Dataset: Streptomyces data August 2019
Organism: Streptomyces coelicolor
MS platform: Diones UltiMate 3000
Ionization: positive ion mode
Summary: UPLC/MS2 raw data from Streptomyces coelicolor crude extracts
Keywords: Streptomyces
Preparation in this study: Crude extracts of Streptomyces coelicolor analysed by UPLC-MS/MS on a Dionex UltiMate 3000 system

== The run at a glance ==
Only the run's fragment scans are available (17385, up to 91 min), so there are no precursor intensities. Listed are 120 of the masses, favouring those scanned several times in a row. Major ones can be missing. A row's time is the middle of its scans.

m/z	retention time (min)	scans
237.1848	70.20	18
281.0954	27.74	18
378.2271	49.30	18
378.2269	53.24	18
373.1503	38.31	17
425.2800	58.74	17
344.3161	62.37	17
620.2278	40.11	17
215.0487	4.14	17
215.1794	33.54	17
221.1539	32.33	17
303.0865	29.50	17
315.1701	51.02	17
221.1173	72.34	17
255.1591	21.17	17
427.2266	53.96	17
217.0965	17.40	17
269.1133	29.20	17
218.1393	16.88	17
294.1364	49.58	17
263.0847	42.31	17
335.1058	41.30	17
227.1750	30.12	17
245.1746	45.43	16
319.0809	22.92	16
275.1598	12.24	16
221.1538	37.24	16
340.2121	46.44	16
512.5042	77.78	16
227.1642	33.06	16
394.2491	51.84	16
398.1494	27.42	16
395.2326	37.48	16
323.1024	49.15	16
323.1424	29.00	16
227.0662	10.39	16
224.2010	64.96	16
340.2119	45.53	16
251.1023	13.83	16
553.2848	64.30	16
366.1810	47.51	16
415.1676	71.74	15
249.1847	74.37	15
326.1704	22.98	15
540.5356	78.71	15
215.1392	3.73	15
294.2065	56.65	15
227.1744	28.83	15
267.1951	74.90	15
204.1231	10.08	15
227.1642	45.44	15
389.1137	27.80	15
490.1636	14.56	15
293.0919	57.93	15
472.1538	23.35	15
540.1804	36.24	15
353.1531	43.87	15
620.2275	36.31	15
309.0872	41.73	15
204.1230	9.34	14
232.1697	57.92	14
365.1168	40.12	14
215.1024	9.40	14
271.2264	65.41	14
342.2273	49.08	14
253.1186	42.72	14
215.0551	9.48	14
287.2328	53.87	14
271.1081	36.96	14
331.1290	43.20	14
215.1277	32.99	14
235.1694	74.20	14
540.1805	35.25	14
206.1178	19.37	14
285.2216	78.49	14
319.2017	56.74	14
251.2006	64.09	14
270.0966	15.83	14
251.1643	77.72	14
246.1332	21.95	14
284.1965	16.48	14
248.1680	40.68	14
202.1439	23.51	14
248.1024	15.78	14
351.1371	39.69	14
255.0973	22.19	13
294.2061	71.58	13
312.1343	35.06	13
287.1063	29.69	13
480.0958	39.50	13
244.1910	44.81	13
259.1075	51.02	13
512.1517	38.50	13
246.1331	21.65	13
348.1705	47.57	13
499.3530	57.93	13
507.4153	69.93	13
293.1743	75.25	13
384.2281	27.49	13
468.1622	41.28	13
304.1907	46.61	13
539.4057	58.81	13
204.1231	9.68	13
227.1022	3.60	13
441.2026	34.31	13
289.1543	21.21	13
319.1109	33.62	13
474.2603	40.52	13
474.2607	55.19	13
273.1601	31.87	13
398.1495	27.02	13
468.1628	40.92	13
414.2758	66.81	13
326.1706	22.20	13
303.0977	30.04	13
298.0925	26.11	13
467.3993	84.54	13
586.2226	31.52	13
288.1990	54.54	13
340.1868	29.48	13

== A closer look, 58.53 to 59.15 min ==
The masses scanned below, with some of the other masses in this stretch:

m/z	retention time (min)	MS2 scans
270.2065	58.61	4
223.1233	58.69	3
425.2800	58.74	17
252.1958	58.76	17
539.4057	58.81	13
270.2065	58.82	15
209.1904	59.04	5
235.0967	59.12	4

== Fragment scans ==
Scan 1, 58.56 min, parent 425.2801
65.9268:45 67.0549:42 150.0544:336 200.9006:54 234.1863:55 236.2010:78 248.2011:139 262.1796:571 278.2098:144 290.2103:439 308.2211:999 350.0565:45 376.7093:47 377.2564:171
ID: Ion C26H37N2O3+, likely [M+H]+ of C26H36N2O3; structure open. Estimated probability 0.86.
Peak formulas, by exact mass: 377.2564 = C25H33N2O+; 308.2211 = C18H30NO3+; 290.2103 = C18H28NO2+; 278.2098 = C17H28NO2+; 262.1796 = C16H24NO2+; 248.2011 = C16H26NO+; 236.2010 = C15H26NO+; 234.1863 = C15H24NO+; 150.0544 = C8H8NO2+; 67.0549 = C5H7+

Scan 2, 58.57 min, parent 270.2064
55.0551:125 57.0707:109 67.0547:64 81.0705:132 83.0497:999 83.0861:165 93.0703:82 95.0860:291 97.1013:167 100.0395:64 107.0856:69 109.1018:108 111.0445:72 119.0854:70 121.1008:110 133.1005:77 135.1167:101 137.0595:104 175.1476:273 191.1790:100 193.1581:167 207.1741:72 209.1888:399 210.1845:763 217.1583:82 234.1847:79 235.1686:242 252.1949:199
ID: Ion formula C15H28NO3+; adduct and structure open. A better scan would help confirm this. Estimated probability 0.98.
Peak formulas, by exact mass: 252.1949 = C15H26NO2+; 235.1686 = C15H23O2+; 234.1847 = C15H24NO+; 217.1583 = C15H21O+; 210.1845 = C13H24NO+; 209.1888 = C14H25O+; 207.1741 = C14H23O+; 193.1581 = C13H21O+; 191.1790 = C14H23+; 175.1476 = C13H19+; 137.0595 = C8H9O2+; 135.1167 = C10H15+; 133.1005 = C10H13+; 121.1008 = C9H13+; 119.0854 = C9H11+; 111.0445 = C6H7O2+; 109.1018 = C8H13+; 107.0856 = C8H11+; 100.0395 = C4H6NO2+; 97.1013 = C7H13+; 95.0860 = C7H11+; 93.0703 = C7H9+; 83.0861 = C6H11+; 83.0497 = C5H7O+; 81.0705 = C6H9+; 67.0547 = C5H7+; 57.0707 = C4H9+; 55.0551 = C4H7+

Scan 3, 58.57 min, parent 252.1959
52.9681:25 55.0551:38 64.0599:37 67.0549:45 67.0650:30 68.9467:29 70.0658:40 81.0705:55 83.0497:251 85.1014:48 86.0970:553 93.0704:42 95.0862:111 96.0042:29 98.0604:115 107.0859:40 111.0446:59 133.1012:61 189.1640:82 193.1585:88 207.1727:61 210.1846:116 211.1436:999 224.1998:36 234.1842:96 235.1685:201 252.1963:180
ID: Ion formula C15H26NO2+; adduct and structure open. Estimated probability 1.00.
Peak formulas, by exact mass: 252.1963 = precursor; 235.1685 = C15H23O2+; 234.1842 = C15H24NO+; 210.1846 = C13H24NO+; 207.1727 = C14H23O+; 193.1585 = C13H21O+; 189.1640 = C14H21+; 133.1012 = C10H13+; 111.0446 = C6H7O2+; 107.0859 = C8H11+; 98.0604 = C5H8NO+; 95.0862 = C7H11+; 93.0704 = C7H9+; 86.0970 = C5H12N+; 85.1014 = C6H13+; 83.0497 = C5H7O+; 81.0705 = C6H9+; 70.0658 = C4H8N+; 67.0549 = C5H7+

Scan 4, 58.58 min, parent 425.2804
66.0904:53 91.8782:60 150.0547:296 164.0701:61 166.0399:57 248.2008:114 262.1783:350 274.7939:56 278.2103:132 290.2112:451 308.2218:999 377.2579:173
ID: Ion C26H37N2O3+, likely [M+H]+ of C26H36N2O3; structure open. Estimated probability 0.86.
Peak formulas, by exact mass: 377.2579 = C25H33N2O+; 308.2218 = C18H30NO3+; 290.2112 = C18H28NO2+; 278.2103 = C17H28NO2+; 262.1783 = C16H24NO2+; 248.2008 = C16H26NO+; 164.0701 = C9H10NO2+; 150.0547 = C8H8NO2+

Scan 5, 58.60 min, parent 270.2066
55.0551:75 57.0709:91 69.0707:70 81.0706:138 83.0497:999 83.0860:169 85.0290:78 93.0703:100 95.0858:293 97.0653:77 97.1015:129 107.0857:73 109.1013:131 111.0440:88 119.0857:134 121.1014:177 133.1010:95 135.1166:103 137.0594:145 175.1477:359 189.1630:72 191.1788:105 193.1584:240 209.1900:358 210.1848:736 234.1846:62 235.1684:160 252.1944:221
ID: Ion formula C15H28NO3+; adduct and structure open. A better scan would help confirm this. Estimated probability 0.98.
Peak formulas, by exact mass: 252.1944 = C15H26NO2+; 235.1684 = C15H23O2+; 234.1846 = C15H24NO+; 210.1848 = C13H24NO+; 209.1900 = C14H25O+; 193.1584 = C13H21O+; 191.1788 = C14H23+; 189.1630 = C14H21+; 175.1477 = C13H19+; 137.0594 = C8H9O2+; 135.1166 = C10H15+; 133.1010 = C10H13+; 121.1014 = C9H13+; 119.0857 = C9H11+; 111.0440 = C6H7O2+; 109.1013 = C8H13+; 107.0857 = C8H11+; 97.1015 = C7H13+; 97.0653 = C6H9O+; 95.0858 = C7H11+; 93.0703 = C7H9+; 85.0290 = C4H5O2+; 83.0860 = C6H11+; 83.0497 = C5H7O+; 81.0706 = C6H9+; 69.0707 = C5H9+; 57.0709 = C4H9+; 55.0551 = C4H7+

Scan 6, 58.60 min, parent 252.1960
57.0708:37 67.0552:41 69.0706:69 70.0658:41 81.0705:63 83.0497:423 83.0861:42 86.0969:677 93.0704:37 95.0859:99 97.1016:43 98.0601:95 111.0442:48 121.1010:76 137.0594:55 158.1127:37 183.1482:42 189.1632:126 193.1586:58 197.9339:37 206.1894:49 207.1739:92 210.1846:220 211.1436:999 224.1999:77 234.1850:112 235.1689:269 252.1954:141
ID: Ion formula C15H26NO2+; adduct and structure open. Estimated probability 1.00.
Peak formulas, by exact mass: 252.1954 = precursor; 235.1689 = C15H23O2+; 234.1850 = C15H24NO+; 224.1999 = C14H26NO+; 210.1846 = C13H24NO+; 207.1739 = C14H23O+; 206.1894 = C14H24N+; 193.1586 = C13H21O+; 189.1632 = C14H21+; 137.0594 = C8H9O2+; 121.1010 = C9H13+; 111.0442 = C6H7O2+; 98.0601 = C5H8NO+; 97.1016 = C7H13+; 95.0859 = C7H11+; 86.0969 = C5H12N+; 83.0861 = C6H11+; 83.0497 = C5H7O+; 81.0705 = C6H9+; 70.0658 = C4H8N+; 69.0706 = C5H9+; 67.0552 = C5H7+

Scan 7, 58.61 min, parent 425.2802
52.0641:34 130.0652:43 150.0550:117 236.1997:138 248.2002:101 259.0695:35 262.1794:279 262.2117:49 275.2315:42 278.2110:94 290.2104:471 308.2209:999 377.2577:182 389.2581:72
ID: Ion C26H37N2O3+, likely [M+H]+ of C26H36N2O3; structure open. Estimated probability 0.89.
Peak formulas, by exact mass: 389.2581 = C26H33N2O+; 377.2577 = C25H33N2O+; 308.2209 = C18H30NO3+; 290.2104 = C18H28NO2+; 278.2110 = C17H28NO2+; 275.2315 = C14H31N2O3+; 262.1794 = C16H24NO2+; 248.2002 = C16H26NO+; 236.1997 = C15H26NO+; 150.0550 = C8H8NO2+; 130.0652 = C9H8N+

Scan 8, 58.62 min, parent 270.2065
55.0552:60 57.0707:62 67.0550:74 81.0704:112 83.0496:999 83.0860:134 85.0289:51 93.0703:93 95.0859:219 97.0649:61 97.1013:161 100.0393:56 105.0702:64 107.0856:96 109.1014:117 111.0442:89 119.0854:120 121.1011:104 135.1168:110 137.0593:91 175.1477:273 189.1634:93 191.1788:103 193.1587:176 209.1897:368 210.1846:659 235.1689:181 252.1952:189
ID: Ion formula C15H28NO3+; adduct and structure open. A better scan would help confirm this. Estimated probability 0.98.
Peak formulas, by exact mass: 252.1952 = C15H26NO2+; 235.1689 = C15H23O2+; 210.1846 = C13H24NO+; 209.1897 = C14H25O+; 193.1587 = C13H21O+; 191.1788 = C14H23+; 189.1634 = C14H21+; 175.1477 = C13H19+; 137.0593 = C8H9O2+; 135.1168 = C10H15+; 121.1011 = C9H13+; 119.0854 = C9H11+; 111.0442 = C6H7O2+; 109.1014 = C8H13+; 107.0856 = C8H11+; 105.0702 = C8H9+; 100.0393 = C4H6NO2+; 97.1013 = C7H13+; 97.0649 = C6H9O+; 95.0859 = C7H11+; 93.0703 = C7H9+; 85.0289 = C4H5O2+; 83.0860 = C6H11+; 83.0496 = C5H7O+; 81.0704 = C6H9+; 67.0550 = C5H7+; 57.0707 = C4H9+; 55.0552 = C4H7+

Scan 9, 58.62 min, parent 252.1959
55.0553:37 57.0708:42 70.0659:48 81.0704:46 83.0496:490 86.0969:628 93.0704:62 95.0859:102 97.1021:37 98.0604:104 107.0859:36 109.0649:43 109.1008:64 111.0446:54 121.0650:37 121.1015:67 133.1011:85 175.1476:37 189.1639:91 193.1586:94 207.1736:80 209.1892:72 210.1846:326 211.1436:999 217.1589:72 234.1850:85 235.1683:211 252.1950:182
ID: Ion formula C15H26NO2+; adduct and structure open. Estimated probability 1.00.
Peak formulas, by exact mass: 252.1950 = precursor; 235.1683 = C15H23O2+; 234.1850 = C15H24NO+; 217.1589 = C15H21O+; 210.1846 = C13H24NO+; 209.1892 = C14H25O+; 207.1736 = C14H23O+; 193.1586 = C13H21O+; 189.1639 = C14H21+; 133.1011 = C10H13+; 121.1015 = C9H13+; 111.0446 = C6H7O2+; 109.1008 = C8H13+; 109.0649 = C7H9O+; 98.0604 = C5H8NO+; 95.0859 = C7H11+; 93.0704 = C7H9+; 86.0969 = C5H12N+; 83.0496 = C5H7O+; 81.0704 = C6H9+; 70.0659 = C4H8N+; 57.0708 = C4H9+

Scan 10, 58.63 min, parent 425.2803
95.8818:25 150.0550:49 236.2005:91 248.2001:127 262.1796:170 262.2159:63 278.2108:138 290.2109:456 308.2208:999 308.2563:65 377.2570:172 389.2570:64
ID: Ion C26H37N2O3+, likely [M+H]+ of C26H36N2O3; structure open. Estimated probability 0.90.
Peak formulas, by exact mass: 389.2570 = C26H33N2O+; 377.2570 = C25H33N2O+; 308.2208 = C18H30NO3+; 290.2109 = C18H28NO2+; 278.2108 = C17H28NO2+; 262.2159 = C17H28NO+; 262.1796 = C16H24NO2+; 248.2001 = C16H26NO+; 236.2005 = C15H26NO+; 150.0550 = C8H8NO2+

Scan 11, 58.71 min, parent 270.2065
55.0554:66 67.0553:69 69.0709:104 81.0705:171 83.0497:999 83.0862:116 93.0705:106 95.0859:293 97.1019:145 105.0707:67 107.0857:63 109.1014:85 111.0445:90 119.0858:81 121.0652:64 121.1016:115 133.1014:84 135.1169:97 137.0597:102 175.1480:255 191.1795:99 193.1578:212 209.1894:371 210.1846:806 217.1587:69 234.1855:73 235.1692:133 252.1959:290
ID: Ion formula probably C15H28NO3+. A better scan would help confirm this. Estimated probability 0.74.
Peak formulas, by exact mass: 252.1959 = C15H26NO2+; 235.1692 = C15H23O2+; 234.1855 = C15H24NO+; 217.1587 = C15H21O+; 210.1846 = C13H24NO+; 209.1894 = C14H25O+; 193.1578 = C13H21O+; 191.1795 = C14H23+; 175.1480 = C13H19+; 137.0597 = C8H9O2+; 135.1169 = C10H15+; 133.1014 = C10H13+; 121.1016 = C9H13+; 121.0652 = C8H9O+; 119.0858 = C9H11+; 111.0445 = C6H7O2+; 109.1014 = C8H13+; 107.0857 = C8H11+; 105.0707 = C8H9+; 97.1019 = C7H13+; 95.0859 = C7H11+; 93.0705 = C7H9+; 83.0862 = C6H11+; 83.0497 = C5H7O+; 81.0705 = C6H9+; 69.0709 = C5H9+; 67.0553 = C5H7+; 55.0554 = C4H7+

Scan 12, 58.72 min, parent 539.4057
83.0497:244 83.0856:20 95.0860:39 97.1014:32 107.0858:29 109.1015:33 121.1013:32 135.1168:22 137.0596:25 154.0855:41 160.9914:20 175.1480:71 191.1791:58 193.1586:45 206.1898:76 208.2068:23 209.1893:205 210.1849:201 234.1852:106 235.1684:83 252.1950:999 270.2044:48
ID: Ion formula probably C30H55N2O6+. Estimated probability 0.84.
Peak formulas, by exact mass: 270.2044 = C15H28NO3+; 252.1950 = C15H26NO2+; 235.1684 = C15H23O2+; 234.1852 = C15H24NO+; 210.1849 = C13H24NO+; 209.1893 = C14H25O+; 206.1898 = C14H24N+; 193.1586 = C13H21O+; 191.1791 = C14H23+; 175.1480 = C13H19+; 154.0855 = C8H12NO2+; 83.0497 = C5H7O+

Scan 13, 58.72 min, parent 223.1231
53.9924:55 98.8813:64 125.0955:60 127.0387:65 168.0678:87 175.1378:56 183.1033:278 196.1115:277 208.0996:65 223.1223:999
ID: Ion formula probably C15H15N2+. Estimated probability 0.59.
Ranked candidates for C15H14N2 [M+H]+: 3-(4-methylphenyl)-3-pyridin-4-ylpropanenitrile, Cc1ccc(C(CC#N)c2ccncc2)cc1 10%; none of these 90%
Peak formulas, by exact mass: 223.1223 = precursor; 196.1115 = C14H14N+

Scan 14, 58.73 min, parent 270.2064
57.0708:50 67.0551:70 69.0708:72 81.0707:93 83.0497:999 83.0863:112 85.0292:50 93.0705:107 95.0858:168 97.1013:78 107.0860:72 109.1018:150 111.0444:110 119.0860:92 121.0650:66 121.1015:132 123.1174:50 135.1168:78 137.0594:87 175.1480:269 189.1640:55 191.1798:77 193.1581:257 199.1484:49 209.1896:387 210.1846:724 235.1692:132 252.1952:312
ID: Ion formula probably C15H28NO3+. A better scan would help confirm this. Estimated probability 0.76.
Peak formulas, by exact mass: 252.1952 = C15H26NO2+; 235.1692 = C15H23O2+; 210.1846 = C13H24NO+; 209.1896 = C14H25O+; 199.1484 = C15H19+; 193.1581 = C13H21O+; 191.1798 = C14H23+; 189.1640 = C14H21+; 175.1480 = C13H19+; 137.0594 = C8H9O2+; 135.1168 = C10H15+; 123.1174 = C9H15+; 121.1015 = C9H13+; 121.0650 = C8H9O+; 119.0860 = C9H11+; 111.0444 = C6H7O2+; 109.1018 = C8H13+; 107.0860 = C8H11+; 97.1013 = C7H13+; 95.0858 = C7H11+; 93.0705 = C7H9+; 85.0292 = C4H5O2+; 83.0863 = C6H11+; 83.0497 = C5H7O+; 81.0707 = C6H9+; 69.0708 = C5H9+; 67.0551 = C5H7+; 57.0708 = C4H9+

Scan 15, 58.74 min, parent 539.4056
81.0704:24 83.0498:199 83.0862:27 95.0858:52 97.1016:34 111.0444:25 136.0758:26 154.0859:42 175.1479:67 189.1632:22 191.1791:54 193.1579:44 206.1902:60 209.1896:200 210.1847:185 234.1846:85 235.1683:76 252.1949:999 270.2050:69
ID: Ion formula probably C30H55N2O6+. Estimated probability 0.84.
Peak formulas, by exact mass: 270.2050 = C15H28NO3+; 252.1949 = C15H26NO2+; 235.1683 = C15H23O2+; 234.1846 = C15H24NO+; 210.1847 = C13H24NO+; 209.1896 = C14H25O+; 206.1902 = C14H24N+; 193.1579 = C13H21O+; 191.1791 = C14H23+; 175.1479 = C13H19+; 154.0859 = C8H12NO2+; 95.0858 = C7H11+; 83.0498 = C5H7O+

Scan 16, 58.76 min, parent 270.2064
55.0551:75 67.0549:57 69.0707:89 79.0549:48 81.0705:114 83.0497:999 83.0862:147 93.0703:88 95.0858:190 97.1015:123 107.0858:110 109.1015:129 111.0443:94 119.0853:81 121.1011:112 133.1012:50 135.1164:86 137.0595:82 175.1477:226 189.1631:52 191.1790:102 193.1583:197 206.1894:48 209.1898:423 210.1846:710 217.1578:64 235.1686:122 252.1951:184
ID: Ion formula probably C15H28NO3+. A better scan would help confirm this. Estimated probability 0.74.
Peak formulas, by exact mass: 252.1951 = C15H26NO2+; 235.1686 = C15H23O2+; 217.1578 = C15H21O+; 210.1846 = C13H24NO+; 209.1898 = C14H25O+; 206.1894 = C14H24N+; 193.1583 = C13H21O+; 191.1790 = C14H23+; 189.1631 = C14H21+; 175.1477 = C13H19+; 137.0595 = C8H9O2+; 135.1164 = C10H15+; 133.1012 = C10H13+; 121.1011 = C9H13+; 119.0853 = C9H11+; 111.0443 = C6H7O2+; 109.1015 = C8H13+; 107.0858 = C8H11+; 97.1015 = C7H13+; 95.0858 = C7H11+; 93.0703 = C7H9+; 83.0862 = C6H11+; 83.0497 = C5H7O+; 81.0705 = C6H9+; 79.0549 = C6H7+; 69.0707 = C5H9+; 67.0549 = C5H7+; 55.0551 = C4H7+

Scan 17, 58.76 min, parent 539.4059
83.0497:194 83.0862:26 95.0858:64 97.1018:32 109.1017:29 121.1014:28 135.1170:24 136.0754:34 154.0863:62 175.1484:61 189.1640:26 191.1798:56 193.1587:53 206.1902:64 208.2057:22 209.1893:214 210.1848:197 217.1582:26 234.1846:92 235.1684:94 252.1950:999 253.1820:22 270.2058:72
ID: Ion formula probably C30H55N2O6+. Estimated probability 0.84.
Peak formulas, by exact mass: 270.2058 = C15H28NO3+; 252.1950 = C15H26NO2+; 235.1684 = C15H23O2+; 234.1846 = C15H24NO+; 210.1848 = C13H24NO+; 209.1893 = C14H25O+; 206.1902 = C14H24N+; 193.1587 = C13H21O+; 191.1798 = C14H23+; 175.1484 = C13H19+; 154.0863 = C8H12NO2+; 95.0858 = C7H11+; 83.0497 = C5H7O+

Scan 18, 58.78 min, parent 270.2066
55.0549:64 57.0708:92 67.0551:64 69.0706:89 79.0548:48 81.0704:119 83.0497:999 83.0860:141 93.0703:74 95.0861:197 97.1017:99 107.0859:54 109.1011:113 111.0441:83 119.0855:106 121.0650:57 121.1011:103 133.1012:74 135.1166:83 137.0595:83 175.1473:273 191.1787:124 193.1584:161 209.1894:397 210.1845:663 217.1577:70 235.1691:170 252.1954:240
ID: Ion formula probably C15H28NO3+. A better scan would help confirm this. Estimated probability 0.65.
Peak formulas, by exact mass: 252.1954 = C15H26NO2+; 235.1691 = C15H23O2+; 217.1577 = C15H21O+; 210.1845 = C13H24NO+; 209.1894 = C14H25O+; 193.1584 = C13H21O+; 191.1787 = C14H23+; 175.1473 = C13H19+; 137.0595 = C8H9O2+; 135.1166 = C10H15+; 133.1012 = C10H13+; 121.1011 = C9H13+; 121.0650 = C8H9O+; 119.0855 = C9H11+; 111.0441 = C6H7O2+; 109.1011 = C8H13+; 107.0859 = C8H11+; 97.1017 = C7H13+; 95.0861 = C7H11+; 93.0703 = C7H9+; 83.0860 = C6H11+; 83.0497 = C5H7O+; 81.0704 = C6H9+; 79.0548 = C6H7+; 69.0706 = C5H9+; 67.0551 = C5H7+; 57.0708 = C4H9+; 55.0549 = C4H7+

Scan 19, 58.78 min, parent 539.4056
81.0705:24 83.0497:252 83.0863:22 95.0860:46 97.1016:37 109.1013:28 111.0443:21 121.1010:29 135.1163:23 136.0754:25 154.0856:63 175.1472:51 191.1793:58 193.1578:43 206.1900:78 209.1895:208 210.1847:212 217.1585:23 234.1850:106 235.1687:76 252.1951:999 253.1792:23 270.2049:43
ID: Ion formula probably C30H55N2O6+. Estimated probability 0.84.
Peak formulas, by exact mass: 270.2049 = C15H28NO3+; 252.1951 = C15H26NO2+; 235.1687 = C15H23O2+; 234.1850 = C15H24NO+; 210.1847 = C13H24NO+; 209.1895 = C14H25O+; 206.1900 = C14H24N+; 193.1578 = C13H21O+; 191.1793 = C14H23+; 175.1472 = C13H19+; 154.0856 = C8H12NO2+; 95.0860 = C7H11+; 83.0497 = C5H7O+

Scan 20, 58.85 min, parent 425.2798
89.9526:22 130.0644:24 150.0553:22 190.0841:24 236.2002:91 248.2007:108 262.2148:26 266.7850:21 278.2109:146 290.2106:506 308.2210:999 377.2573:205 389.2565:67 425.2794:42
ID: Ion C26H37N2O3+, likely [M+H]+ of C26H36N2O3; structure open. Estimated probability 0.90.
Peak formulas, by exact mass: 425.2794 = precursor; 389.2565 = C26H33N2O+; 377.2573 = C25H33N2O+; 308.2210 = C18H30NO3+; 290.2106 = C18H28NO2+; 278.2109 = C17H28NO2+; 248.2007 = C16H26NO+; 236.2002 = C15H26NO+

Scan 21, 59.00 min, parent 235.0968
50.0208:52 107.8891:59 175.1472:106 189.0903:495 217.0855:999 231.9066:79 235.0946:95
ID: Ion formula C13H15O4+; adduct and structure open. Estimated probability 0.98.
Peak formulas, by exact mass: 235.0946 = precursor; 217.0855 = C13H13O3+; 189.0903 = C12H13O2+

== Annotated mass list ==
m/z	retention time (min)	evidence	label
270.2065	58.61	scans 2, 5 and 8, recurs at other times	probably C15H28NO3+ (perhaps background, or a peak's tail)
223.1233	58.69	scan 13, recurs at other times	tentatively C15H15N2+ (perhaps background, or a peak's tail)
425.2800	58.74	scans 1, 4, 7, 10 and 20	probably C26H36N2O3 [M+H]+
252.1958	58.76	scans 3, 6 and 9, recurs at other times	C15H26NO2+ (perhaps background, or a peak's tail)
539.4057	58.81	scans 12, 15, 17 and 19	tentatively C30H55N2O6+
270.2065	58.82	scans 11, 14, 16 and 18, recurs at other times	tentatively C15H28NO3+ (perhaps background, or a peak's tail)
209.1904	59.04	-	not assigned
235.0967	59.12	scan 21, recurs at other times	C13H15O4+ (perhaps background, or a peak's tail)